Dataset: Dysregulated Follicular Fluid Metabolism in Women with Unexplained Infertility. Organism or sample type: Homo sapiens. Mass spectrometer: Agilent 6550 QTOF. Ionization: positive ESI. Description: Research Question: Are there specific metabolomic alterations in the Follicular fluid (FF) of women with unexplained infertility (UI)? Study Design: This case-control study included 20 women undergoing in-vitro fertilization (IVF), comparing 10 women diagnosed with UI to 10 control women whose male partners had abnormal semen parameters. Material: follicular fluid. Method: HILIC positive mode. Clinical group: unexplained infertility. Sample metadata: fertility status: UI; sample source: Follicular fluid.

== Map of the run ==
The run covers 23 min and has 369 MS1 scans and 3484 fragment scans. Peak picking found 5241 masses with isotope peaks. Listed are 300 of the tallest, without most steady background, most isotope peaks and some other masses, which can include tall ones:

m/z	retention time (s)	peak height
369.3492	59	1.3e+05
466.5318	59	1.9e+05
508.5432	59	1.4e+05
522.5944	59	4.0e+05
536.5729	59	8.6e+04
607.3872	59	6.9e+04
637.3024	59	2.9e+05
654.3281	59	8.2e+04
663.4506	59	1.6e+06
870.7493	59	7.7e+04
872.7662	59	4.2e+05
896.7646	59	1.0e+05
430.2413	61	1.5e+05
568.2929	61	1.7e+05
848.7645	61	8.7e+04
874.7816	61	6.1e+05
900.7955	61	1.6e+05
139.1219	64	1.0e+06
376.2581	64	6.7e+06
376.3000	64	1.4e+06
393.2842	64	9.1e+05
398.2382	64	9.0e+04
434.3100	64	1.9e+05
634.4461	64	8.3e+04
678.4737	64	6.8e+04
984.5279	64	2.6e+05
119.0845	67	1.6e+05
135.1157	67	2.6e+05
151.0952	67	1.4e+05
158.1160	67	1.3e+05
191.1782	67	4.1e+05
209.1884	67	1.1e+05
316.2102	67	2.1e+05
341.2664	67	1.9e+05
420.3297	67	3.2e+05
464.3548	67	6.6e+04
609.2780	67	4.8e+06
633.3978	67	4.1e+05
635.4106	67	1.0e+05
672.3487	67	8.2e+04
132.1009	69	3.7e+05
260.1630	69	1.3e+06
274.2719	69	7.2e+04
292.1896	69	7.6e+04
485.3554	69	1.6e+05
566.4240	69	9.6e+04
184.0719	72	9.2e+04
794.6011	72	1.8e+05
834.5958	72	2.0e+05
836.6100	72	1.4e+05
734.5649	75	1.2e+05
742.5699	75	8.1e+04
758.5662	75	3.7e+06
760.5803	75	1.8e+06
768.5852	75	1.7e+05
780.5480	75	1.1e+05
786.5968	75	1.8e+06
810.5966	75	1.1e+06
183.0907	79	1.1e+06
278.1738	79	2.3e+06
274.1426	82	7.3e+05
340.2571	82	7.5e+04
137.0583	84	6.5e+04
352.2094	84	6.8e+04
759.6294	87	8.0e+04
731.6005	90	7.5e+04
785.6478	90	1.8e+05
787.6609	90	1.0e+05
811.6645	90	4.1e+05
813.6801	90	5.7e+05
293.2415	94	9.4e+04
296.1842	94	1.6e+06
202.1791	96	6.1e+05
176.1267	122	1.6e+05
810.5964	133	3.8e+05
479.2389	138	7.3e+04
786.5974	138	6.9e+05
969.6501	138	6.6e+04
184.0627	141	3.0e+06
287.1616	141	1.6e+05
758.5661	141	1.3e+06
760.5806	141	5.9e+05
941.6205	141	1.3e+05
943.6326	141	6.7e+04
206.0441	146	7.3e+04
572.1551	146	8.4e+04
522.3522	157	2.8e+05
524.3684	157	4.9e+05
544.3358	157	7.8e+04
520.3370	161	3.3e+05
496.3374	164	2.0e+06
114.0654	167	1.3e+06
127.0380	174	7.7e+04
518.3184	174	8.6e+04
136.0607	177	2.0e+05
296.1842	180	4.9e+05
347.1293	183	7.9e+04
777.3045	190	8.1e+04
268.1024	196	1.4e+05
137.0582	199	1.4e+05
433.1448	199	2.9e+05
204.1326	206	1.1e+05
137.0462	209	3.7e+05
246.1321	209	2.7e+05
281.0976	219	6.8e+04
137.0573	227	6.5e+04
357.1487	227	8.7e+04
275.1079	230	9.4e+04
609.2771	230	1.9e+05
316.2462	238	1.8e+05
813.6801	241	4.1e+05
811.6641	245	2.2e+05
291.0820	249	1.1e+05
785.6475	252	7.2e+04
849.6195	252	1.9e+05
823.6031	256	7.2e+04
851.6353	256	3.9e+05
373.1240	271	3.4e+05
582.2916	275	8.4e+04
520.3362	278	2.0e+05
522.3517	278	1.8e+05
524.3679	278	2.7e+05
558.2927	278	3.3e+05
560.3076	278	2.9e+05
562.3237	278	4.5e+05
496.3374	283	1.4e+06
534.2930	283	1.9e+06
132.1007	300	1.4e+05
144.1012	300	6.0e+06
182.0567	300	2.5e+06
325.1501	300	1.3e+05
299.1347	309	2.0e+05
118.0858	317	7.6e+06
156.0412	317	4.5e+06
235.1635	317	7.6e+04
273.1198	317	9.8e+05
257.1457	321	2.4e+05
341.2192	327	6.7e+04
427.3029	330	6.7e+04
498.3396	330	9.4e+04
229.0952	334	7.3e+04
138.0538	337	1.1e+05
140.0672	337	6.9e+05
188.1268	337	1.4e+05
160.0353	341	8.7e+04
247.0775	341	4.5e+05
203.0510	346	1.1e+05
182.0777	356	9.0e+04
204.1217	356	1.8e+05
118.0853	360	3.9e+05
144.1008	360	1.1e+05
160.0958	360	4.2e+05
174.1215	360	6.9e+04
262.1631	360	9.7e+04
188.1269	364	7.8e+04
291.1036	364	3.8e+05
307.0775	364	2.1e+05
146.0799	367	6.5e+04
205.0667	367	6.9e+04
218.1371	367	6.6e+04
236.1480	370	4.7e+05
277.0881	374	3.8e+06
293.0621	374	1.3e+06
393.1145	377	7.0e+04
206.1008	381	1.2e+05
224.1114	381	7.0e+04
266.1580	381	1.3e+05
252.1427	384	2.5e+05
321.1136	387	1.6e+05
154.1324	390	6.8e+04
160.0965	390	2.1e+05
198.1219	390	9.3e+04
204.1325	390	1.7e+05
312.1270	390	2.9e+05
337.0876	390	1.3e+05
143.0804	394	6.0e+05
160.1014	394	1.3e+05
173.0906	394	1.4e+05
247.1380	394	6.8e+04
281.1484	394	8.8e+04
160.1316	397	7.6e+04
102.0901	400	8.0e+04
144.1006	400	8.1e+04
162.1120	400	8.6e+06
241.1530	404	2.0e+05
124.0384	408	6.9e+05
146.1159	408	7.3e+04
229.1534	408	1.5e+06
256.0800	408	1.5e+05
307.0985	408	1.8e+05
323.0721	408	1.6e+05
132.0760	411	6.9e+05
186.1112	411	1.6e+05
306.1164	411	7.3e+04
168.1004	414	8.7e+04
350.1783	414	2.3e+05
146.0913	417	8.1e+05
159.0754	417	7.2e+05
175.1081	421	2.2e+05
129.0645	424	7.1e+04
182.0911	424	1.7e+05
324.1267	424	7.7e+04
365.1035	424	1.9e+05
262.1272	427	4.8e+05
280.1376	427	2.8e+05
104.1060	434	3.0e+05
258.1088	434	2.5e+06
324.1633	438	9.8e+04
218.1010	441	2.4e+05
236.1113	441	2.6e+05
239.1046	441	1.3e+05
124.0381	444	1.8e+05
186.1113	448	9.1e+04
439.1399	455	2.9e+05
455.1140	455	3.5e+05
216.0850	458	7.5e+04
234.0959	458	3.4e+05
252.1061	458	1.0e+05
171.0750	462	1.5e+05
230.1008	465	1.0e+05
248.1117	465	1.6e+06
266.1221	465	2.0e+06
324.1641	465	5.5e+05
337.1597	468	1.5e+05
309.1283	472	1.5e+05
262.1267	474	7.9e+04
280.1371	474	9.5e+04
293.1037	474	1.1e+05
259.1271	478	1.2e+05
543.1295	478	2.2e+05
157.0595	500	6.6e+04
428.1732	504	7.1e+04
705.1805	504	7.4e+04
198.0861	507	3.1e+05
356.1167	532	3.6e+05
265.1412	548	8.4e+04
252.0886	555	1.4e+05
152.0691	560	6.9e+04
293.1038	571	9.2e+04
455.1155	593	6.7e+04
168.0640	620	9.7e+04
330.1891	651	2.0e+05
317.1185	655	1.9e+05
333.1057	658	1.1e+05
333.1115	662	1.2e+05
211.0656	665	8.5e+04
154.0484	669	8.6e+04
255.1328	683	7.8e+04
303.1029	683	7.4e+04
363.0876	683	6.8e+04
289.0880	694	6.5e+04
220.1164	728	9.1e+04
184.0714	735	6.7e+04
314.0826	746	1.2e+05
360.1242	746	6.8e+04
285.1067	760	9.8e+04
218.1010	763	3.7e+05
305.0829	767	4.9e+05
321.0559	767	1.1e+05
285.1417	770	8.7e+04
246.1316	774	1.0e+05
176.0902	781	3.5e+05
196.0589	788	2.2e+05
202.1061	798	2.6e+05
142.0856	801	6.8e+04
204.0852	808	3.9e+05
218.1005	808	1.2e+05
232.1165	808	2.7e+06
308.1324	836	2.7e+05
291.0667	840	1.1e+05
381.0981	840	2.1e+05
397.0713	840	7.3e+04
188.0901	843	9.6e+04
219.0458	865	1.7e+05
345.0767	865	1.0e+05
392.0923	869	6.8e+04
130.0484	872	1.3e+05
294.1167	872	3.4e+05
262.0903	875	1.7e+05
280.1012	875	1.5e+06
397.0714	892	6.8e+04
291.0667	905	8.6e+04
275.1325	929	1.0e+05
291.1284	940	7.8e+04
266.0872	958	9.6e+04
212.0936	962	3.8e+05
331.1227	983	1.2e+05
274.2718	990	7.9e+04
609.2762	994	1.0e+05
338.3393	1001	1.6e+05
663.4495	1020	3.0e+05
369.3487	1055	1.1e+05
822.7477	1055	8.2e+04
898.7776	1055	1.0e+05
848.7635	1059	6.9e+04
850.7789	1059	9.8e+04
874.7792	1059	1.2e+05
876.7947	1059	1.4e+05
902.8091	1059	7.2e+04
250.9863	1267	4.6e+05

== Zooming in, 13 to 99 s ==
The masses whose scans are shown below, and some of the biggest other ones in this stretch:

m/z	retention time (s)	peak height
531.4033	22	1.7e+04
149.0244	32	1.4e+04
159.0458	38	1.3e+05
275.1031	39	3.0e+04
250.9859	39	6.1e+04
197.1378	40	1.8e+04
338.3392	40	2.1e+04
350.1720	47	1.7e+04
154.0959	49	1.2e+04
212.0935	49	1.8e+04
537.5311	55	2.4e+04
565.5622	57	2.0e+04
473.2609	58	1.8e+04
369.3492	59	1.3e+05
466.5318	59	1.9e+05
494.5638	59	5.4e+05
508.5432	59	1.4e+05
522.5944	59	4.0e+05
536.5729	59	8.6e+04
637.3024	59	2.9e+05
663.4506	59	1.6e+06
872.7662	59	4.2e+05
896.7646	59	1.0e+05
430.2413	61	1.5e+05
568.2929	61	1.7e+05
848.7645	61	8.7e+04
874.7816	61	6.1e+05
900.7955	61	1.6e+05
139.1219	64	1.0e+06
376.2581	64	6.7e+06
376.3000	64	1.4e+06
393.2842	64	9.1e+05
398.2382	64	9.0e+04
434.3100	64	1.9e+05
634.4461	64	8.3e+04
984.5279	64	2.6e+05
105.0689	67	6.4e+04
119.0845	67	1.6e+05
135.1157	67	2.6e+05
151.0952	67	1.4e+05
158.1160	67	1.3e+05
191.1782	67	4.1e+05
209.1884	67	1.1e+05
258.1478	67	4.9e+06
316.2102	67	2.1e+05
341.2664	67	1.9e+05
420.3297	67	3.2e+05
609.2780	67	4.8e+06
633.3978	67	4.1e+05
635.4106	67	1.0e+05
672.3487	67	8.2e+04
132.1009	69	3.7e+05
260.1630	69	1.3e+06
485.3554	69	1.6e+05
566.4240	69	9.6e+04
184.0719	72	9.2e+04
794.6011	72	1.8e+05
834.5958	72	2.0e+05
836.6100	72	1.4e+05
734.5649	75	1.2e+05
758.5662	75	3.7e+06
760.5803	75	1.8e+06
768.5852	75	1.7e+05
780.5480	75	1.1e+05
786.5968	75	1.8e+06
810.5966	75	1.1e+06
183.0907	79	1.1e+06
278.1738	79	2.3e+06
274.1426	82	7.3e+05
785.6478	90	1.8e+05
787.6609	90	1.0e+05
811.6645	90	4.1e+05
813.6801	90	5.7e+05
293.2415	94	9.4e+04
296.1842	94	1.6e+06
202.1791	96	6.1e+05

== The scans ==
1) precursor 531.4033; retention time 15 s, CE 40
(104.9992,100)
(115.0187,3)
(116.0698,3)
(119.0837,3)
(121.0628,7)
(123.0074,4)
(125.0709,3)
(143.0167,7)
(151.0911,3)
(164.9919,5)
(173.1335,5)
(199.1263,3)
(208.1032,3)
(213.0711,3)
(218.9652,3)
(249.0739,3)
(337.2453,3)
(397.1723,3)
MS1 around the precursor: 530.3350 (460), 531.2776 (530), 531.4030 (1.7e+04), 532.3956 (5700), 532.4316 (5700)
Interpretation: Ion formula probably C30H59O5S+. This spectrum alone may not be enough to confirm it.
Assigned peaks:
  m/z 104.9992 C3H5O2S+
  m/z 121.0628 C8H9O+
  m/z 173.1335 C10H21S+
Candidates for C30H58O5S [M+H]+, with the chance of each:
  11% Didodecyl 3,3'-sulphinylbispropionate, CCCCCCCCCCCCOC(=O)CC[S+]([O-])CCC(=O)OCCCCCCCCCCCC
  4% CCCCCCCCCCCCOC(=O)CCSCC(O)C(=O)OCCCCCCCCCCCC
  3% CCCCCCCCCCCCOC(=O)CCSCCC(=O)OCCCCCCCCCCCCO (in silico)
  3% CCCCCCCCCCCCOC(=O)CCSCCC(=O)OCCCCCCC(O)CCCCC
  79% not listed

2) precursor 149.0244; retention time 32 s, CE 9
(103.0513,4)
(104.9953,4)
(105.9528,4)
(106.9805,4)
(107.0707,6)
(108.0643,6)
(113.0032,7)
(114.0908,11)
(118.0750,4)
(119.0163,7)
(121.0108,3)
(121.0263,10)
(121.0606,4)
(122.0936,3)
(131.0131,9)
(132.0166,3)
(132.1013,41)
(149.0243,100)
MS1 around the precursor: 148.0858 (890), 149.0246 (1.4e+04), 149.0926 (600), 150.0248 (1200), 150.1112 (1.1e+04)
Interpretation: Mass differences fit H2O to 131.0131, 2 H2O to 113.0032.

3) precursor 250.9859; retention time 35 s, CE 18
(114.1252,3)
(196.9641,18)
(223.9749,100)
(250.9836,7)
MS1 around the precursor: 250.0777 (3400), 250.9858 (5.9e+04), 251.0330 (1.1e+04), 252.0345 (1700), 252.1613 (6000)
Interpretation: Likely inorganic or metal-containing ion. A better scan would help confirm this.

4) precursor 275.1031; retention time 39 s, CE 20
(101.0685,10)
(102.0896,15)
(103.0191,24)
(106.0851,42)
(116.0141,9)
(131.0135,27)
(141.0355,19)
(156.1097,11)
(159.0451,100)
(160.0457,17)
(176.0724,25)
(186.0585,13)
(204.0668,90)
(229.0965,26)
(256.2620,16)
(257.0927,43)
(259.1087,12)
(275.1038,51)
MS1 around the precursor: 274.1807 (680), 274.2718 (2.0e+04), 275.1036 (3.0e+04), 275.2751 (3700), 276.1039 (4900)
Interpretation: Mass differences fit H2O to 257.0927, CH2O2 to 229.0965. By mass alone: 106.0851 C4H12NO2+.

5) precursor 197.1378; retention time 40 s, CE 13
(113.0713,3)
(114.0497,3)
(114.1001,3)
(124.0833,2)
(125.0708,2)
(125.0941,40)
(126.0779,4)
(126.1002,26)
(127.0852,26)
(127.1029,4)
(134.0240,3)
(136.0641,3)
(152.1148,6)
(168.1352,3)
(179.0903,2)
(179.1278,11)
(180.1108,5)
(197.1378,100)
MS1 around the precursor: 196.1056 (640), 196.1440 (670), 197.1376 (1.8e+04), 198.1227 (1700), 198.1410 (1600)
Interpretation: Mass differences fit NH3 to 180.1108, H2O to 179.1278. By mass alone: 127.0852 C6H11N2O+.

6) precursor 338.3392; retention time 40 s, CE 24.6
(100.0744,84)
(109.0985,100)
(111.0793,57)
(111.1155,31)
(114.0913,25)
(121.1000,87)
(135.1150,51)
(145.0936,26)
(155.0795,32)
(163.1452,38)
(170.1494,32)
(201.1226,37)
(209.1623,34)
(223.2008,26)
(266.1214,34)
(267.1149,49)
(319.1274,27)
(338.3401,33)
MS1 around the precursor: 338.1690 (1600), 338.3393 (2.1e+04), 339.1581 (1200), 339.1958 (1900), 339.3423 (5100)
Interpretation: Ion formula probably C22H44NO+. Some main peaks are unassigned, so the spectrum may be mixed.

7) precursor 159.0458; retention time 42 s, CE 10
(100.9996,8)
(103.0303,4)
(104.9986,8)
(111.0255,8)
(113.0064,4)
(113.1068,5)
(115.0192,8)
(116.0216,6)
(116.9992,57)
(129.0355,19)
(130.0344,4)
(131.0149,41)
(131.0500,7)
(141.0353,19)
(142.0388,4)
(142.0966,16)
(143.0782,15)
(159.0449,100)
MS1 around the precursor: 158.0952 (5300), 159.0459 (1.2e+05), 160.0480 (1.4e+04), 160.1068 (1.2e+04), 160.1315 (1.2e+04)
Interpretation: Mass differences fit H2O to 141.0353, C2H4 to 131.0149, CH2O to 129.0355, C3H6 to 116.9992.

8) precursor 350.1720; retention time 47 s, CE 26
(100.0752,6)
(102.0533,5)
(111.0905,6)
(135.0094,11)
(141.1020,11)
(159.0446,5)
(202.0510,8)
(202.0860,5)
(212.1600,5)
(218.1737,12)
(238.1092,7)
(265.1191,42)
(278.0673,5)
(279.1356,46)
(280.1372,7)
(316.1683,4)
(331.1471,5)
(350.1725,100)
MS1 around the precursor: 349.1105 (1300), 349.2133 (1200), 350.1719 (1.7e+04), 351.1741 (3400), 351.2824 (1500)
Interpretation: By mass alone: 111.0905 C6H11N2+, 100.0752 C5H10NO+.

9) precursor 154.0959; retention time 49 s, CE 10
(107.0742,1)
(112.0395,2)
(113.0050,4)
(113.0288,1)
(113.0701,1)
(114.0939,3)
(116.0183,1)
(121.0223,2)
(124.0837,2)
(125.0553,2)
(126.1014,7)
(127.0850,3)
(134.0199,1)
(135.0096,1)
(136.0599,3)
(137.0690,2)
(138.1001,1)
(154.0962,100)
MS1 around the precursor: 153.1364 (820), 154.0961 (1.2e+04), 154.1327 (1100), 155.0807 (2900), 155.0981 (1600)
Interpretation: Mass differences fit NH3 to 137.0690, HCN to 127.0850, CO to 126.1014. By mass alone: 127.0850 C6H11N2O+, 126.1014 C6H12N3+, 113.0701 C5H9N2O+.

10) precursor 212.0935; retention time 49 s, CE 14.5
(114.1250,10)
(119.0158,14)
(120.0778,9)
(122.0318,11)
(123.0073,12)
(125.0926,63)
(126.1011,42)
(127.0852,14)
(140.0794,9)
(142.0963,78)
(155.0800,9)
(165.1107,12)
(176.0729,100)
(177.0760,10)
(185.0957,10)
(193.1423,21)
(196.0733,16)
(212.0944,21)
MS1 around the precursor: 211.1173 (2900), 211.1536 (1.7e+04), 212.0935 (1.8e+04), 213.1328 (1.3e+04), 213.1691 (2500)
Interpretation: Mass differences fit 2 H2O to 176.0729. By mass alone: 165.1107 C7H17O4+, 126.1011 C6H12N3+.

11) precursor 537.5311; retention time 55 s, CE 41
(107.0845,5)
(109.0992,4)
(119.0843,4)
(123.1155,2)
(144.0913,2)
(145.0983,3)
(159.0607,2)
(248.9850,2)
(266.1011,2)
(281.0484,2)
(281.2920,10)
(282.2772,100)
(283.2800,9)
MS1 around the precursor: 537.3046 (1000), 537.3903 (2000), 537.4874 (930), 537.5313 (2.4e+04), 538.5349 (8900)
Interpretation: Tentatively N-[2-(hexadecanoylamino)ethyl]hexadecanamide, CCCCCCCCCCCCCCCC(=O)NCCNC(=O)CCCCCCCCCCCCCCC or a related isomer (C34H68N2O2, [M+H]+). Class: Fatty Acyls.
Assigned peaks:
  m/z 107.0845 C8H11+
  m/z 109.0992 C8H13+
  m/z 119.0843 C9H11+
  m/z 281.2920 C18H37N2+
  m/z 282.2772 C18H36NO+

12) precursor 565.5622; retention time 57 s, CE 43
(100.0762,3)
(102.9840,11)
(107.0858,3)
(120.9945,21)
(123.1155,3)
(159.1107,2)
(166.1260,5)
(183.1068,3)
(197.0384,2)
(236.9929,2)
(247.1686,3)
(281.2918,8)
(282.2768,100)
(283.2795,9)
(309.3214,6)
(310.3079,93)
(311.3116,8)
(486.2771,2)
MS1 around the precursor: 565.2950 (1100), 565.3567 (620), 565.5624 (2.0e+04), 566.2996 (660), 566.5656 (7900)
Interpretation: Tentatively N-[2-(hexadecanoylamino)ethyl]octadecanamide, CCCCCCCCCCCCCCCCCC(=O)NCCNC(=O)CCCCCCCCCCCCCCC or a related isomer (C36H72N2O2, [M+H]+). A better scan would help confirm this.
Assigned peaks:
  m/z 281.2918 C18H37N2+
  m/z 282.2768 C18H36NO+
  m/z 310.3079 C20H40NO+

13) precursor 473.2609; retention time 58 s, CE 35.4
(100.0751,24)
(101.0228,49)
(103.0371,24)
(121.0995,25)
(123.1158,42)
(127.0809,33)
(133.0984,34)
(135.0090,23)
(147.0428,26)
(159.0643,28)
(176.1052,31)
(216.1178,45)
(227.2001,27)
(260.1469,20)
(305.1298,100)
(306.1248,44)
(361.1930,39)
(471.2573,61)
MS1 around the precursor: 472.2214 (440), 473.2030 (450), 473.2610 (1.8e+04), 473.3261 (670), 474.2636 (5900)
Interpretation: By mass alone: 123.1158 C9H15+, 121.0995 C9H13+, 100.0751 C5H10NO+.

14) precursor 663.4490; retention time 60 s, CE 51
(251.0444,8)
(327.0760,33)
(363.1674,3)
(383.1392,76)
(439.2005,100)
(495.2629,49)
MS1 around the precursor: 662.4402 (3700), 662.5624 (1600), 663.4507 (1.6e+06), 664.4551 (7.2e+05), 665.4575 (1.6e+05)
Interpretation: The ion is C42H64O4P+.

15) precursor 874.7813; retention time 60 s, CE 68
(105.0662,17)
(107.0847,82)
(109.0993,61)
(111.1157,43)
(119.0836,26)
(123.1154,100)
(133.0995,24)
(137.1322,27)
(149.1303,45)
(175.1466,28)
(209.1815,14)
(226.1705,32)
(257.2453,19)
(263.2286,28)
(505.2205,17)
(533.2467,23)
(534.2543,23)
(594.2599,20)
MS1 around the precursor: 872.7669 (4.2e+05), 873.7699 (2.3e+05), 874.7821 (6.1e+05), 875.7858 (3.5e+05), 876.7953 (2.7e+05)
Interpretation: Ion formula probably C55H104NO6+.
Assigned peaks:
  m/z 107.0847 C8H11+
  m/z 109.0993 C8H13+
  m/z 111.1157 C8H15+
  m/z 119.0836 C9H11+
  m/z 123.1154 C9H15+
  m/z 133.0995 C10H13+
  m/z 149.1303 C11H17+
  m/z 175.1466 C13H19+
  m/z 257.2453 C16H33O2+

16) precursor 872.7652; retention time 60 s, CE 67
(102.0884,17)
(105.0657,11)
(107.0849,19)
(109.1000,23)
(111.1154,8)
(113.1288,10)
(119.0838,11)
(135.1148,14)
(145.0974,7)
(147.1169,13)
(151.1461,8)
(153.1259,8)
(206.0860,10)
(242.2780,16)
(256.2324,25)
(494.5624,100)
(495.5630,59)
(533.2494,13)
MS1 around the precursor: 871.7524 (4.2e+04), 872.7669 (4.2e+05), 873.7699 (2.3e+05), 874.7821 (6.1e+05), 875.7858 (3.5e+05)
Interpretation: Ion formula probably C55H102NO6+.
Assigned peaks:
  m/z 107.0849 C8H11+
  m/z 109.1000 C8H13+
  m/z 111.1154 C8H15+
  m/z 119.0838 C9H11+
  m/z 135.1148 C10H15+
  m/z 151.1461 C11H19+
  m/z 153.1259 C10H17O+
  m/z 494.5624 C34H72N+

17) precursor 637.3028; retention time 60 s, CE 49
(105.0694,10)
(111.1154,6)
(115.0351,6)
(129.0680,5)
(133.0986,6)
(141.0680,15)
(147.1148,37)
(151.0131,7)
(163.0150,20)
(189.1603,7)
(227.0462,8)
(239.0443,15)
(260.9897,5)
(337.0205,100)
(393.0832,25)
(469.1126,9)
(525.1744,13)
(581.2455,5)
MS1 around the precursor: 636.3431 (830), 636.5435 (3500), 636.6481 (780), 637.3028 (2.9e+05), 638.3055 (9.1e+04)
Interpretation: Ion formula probably C33H51O8P2+.
Assigned peaks:
  m/z 105.0694 C8H9+
  m/z 111.1154 C8H15+
  m/z 129.0680 C10H9+
  m/z 141.0680 C11H9+
  m/z 147.1148 C11H15+
  m/z 151.0131 C4H8O4P+
  m/z 239.0443 C11H12O4P+
  m/z 260.9897 C5H11O8P2+
  m/z 337.0205 C11H15O8P2+
  m/z 393.0832 C15H23O8P2+
  m/z 469.1126 C21H27O8P2+
  m/z 525.1744 C25H35O8P2+
Candidates for C33H50O8P2 [M+H]+, with the chance of each:
  15% CC(C)(C)c1ccc(OP2(=O)OCC3(CO2)COP(=O)(Oc2ccc(C(C)(C)C)cc2C(C)(C)C)OC3)c(C(C)(C)C)c1
  7% CC(C)(C)c1cccc(C(C)(C)C)c1OP1(=O)OCC2(CO1)COP(=O)(Oc1c(C(C)(C)C)cccc1C(C)(C)C)OC2 (in silico)
  78% not listed

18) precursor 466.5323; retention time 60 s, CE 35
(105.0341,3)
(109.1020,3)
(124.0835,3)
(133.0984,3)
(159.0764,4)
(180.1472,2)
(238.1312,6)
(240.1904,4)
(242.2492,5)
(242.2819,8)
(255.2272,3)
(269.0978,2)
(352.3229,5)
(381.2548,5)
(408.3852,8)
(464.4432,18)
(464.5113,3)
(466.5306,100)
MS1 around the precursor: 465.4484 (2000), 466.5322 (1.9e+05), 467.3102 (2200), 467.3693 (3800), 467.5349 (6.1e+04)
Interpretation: Ion formula probably C32H68N+. A better scan would help confirm this.

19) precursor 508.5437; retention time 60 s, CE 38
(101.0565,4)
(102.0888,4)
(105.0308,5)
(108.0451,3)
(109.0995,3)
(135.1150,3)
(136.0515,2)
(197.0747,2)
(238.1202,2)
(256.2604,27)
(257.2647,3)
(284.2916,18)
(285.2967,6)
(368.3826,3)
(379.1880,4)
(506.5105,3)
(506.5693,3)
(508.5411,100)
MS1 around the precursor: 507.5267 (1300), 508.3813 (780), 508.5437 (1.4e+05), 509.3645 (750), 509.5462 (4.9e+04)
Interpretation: Unassigned.

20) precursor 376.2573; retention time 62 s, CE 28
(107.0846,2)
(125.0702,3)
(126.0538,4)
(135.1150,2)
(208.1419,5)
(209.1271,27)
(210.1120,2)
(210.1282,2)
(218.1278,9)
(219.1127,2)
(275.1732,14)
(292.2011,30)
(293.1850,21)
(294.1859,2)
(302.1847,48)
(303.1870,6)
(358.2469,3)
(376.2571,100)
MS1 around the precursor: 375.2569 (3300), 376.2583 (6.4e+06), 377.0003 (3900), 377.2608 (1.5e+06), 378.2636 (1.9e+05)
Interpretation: Tentatively CC(C)(C)C(=O)Nc1cc(NC(=O)C(C)(C)C)cc(NC(=O)C(C)(C)C)c1 or a related isomer (C21H33N3O3, [M+H]+).
Assigned peaks:
  m/z 125.0702 C6H9N2O+
  m/z 126.0538 C6H8NO2+
  m/z 135.1150 C10H15+
  m/z 208.1419 C11H18N3O+
  m/z 209.1271 C11H17N2O2+
  m/z 218.1278 C14H18O2+•
  m/z 275.1732 C16H23N2O2+
  m/z 292.2011 C18H28O3+•
  m/z 293.1850 C19H23N3+•
  m/z 302.1847 C19H26O3+•
  m/z 376.2571 C21H34N3O3+ (precursor)
Candidates for C21H33N3O3 [M+H]+, with the chance of each:
  41% CC(C)(C)C(=O)Nc1cc(NC(=O)C(C)(C)C)cc(NC(=O)C(C)(C)C)c1
  59% not listed

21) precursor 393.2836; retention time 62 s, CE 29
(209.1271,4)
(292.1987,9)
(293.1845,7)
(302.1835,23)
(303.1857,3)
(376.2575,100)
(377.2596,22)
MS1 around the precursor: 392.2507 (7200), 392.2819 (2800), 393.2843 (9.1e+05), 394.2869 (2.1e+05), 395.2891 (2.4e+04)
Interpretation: Comes out with scan 20, and the two masses fit one molecule, C21H33N3O3, as [M+H]+ there and [M+NH4]+ here. That would make the ion C21H37N4O3+.

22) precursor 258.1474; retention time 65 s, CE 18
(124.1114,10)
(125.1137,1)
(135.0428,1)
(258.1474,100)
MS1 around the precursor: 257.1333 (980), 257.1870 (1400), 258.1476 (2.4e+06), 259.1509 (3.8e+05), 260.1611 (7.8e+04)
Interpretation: Ion formula probably C16H20NO2+.
Assigned peaks:
  m/z 124.1114 C8H14N+
  m/z 135.0428 C8H7O2+
  m/z 258.1474 C16H20NO2+ (precursor)

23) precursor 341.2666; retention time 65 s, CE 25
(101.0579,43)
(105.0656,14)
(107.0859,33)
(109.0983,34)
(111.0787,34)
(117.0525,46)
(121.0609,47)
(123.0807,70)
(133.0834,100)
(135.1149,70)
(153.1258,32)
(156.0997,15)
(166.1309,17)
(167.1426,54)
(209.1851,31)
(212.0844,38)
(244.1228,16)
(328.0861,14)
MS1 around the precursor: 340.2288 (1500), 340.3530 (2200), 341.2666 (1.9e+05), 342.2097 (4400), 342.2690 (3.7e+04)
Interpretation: Ion formula probably C20H37O4+. A better scan would help confirm this.

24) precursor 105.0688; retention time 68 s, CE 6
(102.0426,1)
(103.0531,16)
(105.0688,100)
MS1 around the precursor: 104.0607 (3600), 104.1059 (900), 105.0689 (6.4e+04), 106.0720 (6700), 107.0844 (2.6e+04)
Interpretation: The ion is C8H9+. Possibly formed in the source.

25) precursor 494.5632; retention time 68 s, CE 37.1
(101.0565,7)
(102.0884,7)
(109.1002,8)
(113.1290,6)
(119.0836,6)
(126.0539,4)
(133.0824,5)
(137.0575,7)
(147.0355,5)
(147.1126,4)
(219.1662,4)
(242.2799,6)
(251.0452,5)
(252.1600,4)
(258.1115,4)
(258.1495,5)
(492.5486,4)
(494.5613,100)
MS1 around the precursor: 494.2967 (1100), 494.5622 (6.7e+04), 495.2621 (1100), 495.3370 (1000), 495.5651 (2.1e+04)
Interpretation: Comes out with scan 16, whose fragments include this mass, so it may be a piece broken off in the ion source. Going by this scan only: Ion formula probably C34H72N+. Possibly formed in the source.

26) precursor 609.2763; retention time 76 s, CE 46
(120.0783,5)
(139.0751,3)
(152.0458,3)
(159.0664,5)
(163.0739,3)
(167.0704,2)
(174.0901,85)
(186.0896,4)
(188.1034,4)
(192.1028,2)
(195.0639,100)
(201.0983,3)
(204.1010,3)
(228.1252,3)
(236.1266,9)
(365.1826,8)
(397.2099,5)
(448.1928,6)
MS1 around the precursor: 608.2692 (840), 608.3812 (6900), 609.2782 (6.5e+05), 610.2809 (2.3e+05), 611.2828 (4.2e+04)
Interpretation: Reserpine, COC(=O)C1C2CC3c4[nH]c5cc(OC)ccc5c4CCN3CC2CC(OC(=O)c2cc(OC)c(OC)c(OC)c2)C1OC or a close isomer (C33H40N2O9, [M+H]+). Class: Corynanthean-type alkaloids.
Assigned peaks:
  m/z 174.0901 C11H12NO+
  m/z 195.0639 C10H11O4+
  m/z 236.1266 C13H18NO3+
  m/z 365.1826 C22H25N2O3+
  m/z 448.1928 C23H30NO8+
Candidates for C33H40N2O9 [M+H]+, with the chance of each:
  46% Reserpine, COC(=O)C1C2CC3c4[nH]c5cc(OC)ccc5c4CCN3CC2CC(OC(=O)c2cc(OC)c(OC)c(OC)c2)C1OC
  9% Methoserpidine, COC(=O)C1C2CC3c4[nH]c5ccc(OC)cc5c4CCN3CC2CC(OC(=O)c2cc(OC)c(OC)c(OC)c2)C1OC
  45% not listed

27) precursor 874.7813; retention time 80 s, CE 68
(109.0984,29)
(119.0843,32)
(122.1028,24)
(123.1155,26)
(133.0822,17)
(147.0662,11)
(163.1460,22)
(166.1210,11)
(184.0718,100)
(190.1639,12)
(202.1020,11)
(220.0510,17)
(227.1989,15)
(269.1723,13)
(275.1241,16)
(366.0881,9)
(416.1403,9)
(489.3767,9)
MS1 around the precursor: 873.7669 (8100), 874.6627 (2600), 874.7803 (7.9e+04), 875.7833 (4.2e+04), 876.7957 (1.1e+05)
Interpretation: By mass alone: 166.1210 C10H16NO+, 163.1460 C12H19+, 123.1155 C9H15+, 119.0843 C9H11+.

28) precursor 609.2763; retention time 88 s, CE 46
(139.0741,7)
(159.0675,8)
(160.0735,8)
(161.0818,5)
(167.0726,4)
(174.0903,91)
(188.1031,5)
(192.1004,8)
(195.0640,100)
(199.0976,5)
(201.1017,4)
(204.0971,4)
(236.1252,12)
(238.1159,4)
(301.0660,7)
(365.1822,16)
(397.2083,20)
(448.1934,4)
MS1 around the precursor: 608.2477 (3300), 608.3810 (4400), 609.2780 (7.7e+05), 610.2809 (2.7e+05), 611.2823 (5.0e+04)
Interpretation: Reserpine, COC(=O)C1C2CC3c4[nH]c5cc(OC)ccc5c4CCN3CC2CC(OC(=O)c2cc(OC)c(OC)c(OC)c2)C1OC or a close isomer (C33H40N2O9, [M+H]+).
Assigned peaks:
  m/z 139.0741 C8H11O2+
  m/z 160.0735 C10H10NO+
  m/z 174.0903 C11H12NO+
  m/z 192.1004 C11H14NO2+
  m/z 195.0640 C10H11O4+
  m/z 236.1252 C13H18NO3+
  m/z 365.1822 C22H25N2O3+
  m/z 397.2083 C23H29N2O4+
Candidates for C33H40N2O9 [M+H]+, with the chance of each:
  45% Reserpine, COC(=O)C1C2CC3c4[nH]c5cc(OC)ccc5c4CCN3CC2CC(OC(=O)c2cc(OC)c(OC)c(OC)c2)C1OC
  9% Methoserpidine, COC(=O)C1C2CC3c4[nH]c5ccc(OC)cc5c4CCN3CC2CC(OC(=O)c2cc(OC)c(OC)c(OC)c2)C1OC
  46% not listed

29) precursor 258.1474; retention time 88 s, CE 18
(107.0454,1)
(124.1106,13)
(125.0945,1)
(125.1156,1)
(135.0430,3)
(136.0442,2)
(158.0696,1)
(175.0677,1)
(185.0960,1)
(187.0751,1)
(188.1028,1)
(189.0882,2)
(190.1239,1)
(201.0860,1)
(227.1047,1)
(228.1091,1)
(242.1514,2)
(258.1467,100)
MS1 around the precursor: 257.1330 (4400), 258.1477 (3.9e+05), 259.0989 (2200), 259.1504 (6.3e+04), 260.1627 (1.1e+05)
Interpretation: Ion formula probably C16H20NO2+. A better scan would help confirm this.
Assigned peaks:
  m/z 124.1106 C8H14N+
  m/z 125.0945 C8H13O+
  m/z 135.0430 C8H7O2+
  m/z 189.0882 C12H13O2+ loss of C4H7N
  m/z 227.1047 C15H15O2+ loss of CH5N
  m/z 258.1467 C16H20NO2+ (precursor)

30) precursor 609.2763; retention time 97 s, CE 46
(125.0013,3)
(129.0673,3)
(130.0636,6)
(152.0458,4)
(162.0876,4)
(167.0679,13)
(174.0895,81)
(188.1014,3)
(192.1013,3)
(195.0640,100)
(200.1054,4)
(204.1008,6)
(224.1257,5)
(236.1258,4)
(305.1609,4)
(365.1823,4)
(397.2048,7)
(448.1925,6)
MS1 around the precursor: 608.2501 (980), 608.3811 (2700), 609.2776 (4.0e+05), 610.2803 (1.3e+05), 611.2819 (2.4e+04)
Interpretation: Reserpine, COC(=O)C1C2CC3c4[nH]c5cc(OC)ccc5c4CCN3CC2CC(OC(=O)c2cc(OC)c(OC)c(OC)c2)C1OC or a close isomer (C33H40N2O9, [M+H]+). Class: Corynanthean-type alkaloids.
Assigned peaks:
  m/z 130.0636 C9H8N+
  m/z 167.0679 C9H11O3+
  m/z 174.0895 C11H12NO+
  m/z 195.0640 C10H11O4+
  m/z 200.1054 C13H14NO+
  m/z 204.1008 C12H14NO2+
  m/z 224.1257 C12H18NO3+
  m/z 365.1823 C22H25N2O3+
  m/z 448.1925 C23H30NO8+
Candidates for C33H40N2O9 [M+H]+, with the chance of each:
  45% Reserpine, COC(=O)C1C2CC3c4[nH]c5cc(OC)ccc5c4CCN3CC2CC(OC(=O)c2cc(OC)c(OC)c(OC)c2)C1OC
  9% Methoserpidine, COC(=O)C1C2CC3c4[nH]c5ccc(OC)cc5c4CCN3CC2CC(OC(=O)c2cc(OC)c(OC)c(OC)c2)C1OC
  46% not listed

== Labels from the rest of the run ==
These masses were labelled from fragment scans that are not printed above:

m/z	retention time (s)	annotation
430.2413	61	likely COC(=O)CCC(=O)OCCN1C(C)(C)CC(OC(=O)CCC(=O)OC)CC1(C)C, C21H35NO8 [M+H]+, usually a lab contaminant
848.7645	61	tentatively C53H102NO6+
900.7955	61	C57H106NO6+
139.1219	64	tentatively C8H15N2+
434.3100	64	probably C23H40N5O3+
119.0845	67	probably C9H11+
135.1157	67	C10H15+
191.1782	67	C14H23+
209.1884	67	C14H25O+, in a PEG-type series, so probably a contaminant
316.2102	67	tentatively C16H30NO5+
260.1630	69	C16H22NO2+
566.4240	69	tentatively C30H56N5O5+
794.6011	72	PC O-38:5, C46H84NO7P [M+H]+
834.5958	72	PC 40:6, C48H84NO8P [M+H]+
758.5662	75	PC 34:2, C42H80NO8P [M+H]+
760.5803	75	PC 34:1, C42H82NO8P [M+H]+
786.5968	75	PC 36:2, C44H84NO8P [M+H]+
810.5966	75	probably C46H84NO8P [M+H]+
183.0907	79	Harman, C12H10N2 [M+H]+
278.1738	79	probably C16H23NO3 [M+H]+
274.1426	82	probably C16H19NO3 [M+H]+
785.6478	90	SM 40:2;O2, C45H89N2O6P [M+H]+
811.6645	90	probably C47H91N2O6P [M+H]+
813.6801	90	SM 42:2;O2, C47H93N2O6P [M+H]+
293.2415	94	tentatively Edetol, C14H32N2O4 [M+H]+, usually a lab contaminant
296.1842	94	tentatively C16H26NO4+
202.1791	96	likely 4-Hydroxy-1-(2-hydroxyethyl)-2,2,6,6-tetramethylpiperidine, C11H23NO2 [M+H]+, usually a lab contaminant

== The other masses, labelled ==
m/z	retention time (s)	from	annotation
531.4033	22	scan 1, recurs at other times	tentatively C30H59O5S+ (perhaps background, or a peak's tail)
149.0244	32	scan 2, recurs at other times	unknown (perhaps background, or a peak's tail)
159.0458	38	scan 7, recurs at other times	unknown (perhaps background, or a peak's tail)
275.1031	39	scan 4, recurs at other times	unknown (perhaps background, or a peak's tail)
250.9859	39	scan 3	probably an inorganic or metal-containing ion
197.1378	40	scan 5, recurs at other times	unknown (perhaps background, or a peak's tail)
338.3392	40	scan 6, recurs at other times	tentatively C22H44NO+ (the spectrum may be mixed) (perhaps background, or a peak's tail)
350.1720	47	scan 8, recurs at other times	unknown (perhaps background, or a peak's tail)
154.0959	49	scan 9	unknown
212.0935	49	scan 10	unknown
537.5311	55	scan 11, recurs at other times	tentatively N-[2-(hexadecanoylamino)ethyl]hexadecanamide or an isomer, C34H68N2O2 [M+H]+, usually a lab contaminant (perhaps background, or a peak's tail)
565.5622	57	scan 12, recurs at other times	tentatively N-[2-(hexadecanoylamino)ethyl]octadecanamide or an isomer, C36H72N2O2 [M+H]+, usually a lab contaminant (perhaps background, or a peak's tail)
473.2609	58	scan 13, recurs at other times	unknown (perhaps background, or a peak's tail)
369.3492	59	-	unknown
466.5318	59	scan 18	tentatively C32H68N+
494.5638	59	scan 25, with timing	C34H72N+, probably an in-source fragment of the molecule that gives 872.7662 (tentatively C55H102NO6+)
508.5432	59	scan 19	unknown
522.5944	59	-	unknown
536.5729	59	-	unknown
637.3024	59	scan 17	tentatively C33H51O8P2+
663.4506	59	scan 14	probably C42H64O4P+
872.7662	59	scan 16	tentatively C55H102NO6+
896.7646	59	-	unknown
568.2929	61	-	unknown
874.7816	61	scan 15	tentatively C55H104NO6+
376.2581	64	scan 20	tentatively CC(C)(C)C(=O)Nc1cc(NC(=O)C(C)(C)C)cc(NC(=O)C(C)(C)C)c1 or an isomer, C21H33N3O3 [M+H]+, usually a lab contaminant
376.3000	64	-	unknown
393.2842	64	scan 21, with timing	probably [M+NH4]+ of the molecule that gives 376.2581 (C21H33N3O3), usually a lab contaminant
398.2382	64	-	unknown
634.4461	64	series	likely an ethoxylated polymer, one of a series 44.026 Da apart in neutral mass
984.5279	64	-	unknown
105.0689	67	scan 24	probably C8H9+
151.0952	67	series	likely an ethoxylated polymer, one of a series 44.026 Da apart in neutral mass
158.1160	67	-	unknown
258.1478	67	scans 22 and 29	tentatively C16H20NO2+
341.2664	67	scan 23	tentatively C20H37O4+, in a PEG-type series, so probably a contaminant
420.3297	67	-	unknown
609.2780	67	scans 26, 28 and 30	Reserpine or an isomer, C33H40N2O9 [M+H]+, often an added standard
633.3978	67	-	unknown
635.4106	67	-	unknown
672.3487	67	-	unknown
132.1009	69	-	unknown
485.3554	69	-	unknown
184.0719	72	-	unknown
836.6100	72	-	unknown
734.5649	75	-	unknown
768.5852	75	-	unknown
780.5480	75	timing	probably [M+Na]+ of the molecule that gives 758.5662 (PC 34:2)
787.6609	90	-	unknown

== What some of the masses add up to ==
- At 64 s, 2 masses probably come from one molecule, tentatively CC(C)(C)C(=O)Nc1cc(NC(=O)C(C)(C)C)cc(NC(=O)C(C)(C)C)c1 or an isomer (C21H33N3O3), usually a lab contaminant: 376.2581 [M+H]+ and 393.2842 [M+NH4]+.
- At 75 s, 2 masses probably come from one molecule, PC 34:2 (C42H80NO8P): 758.5662 [M+H]+ and 780.5480 [M+Na]+.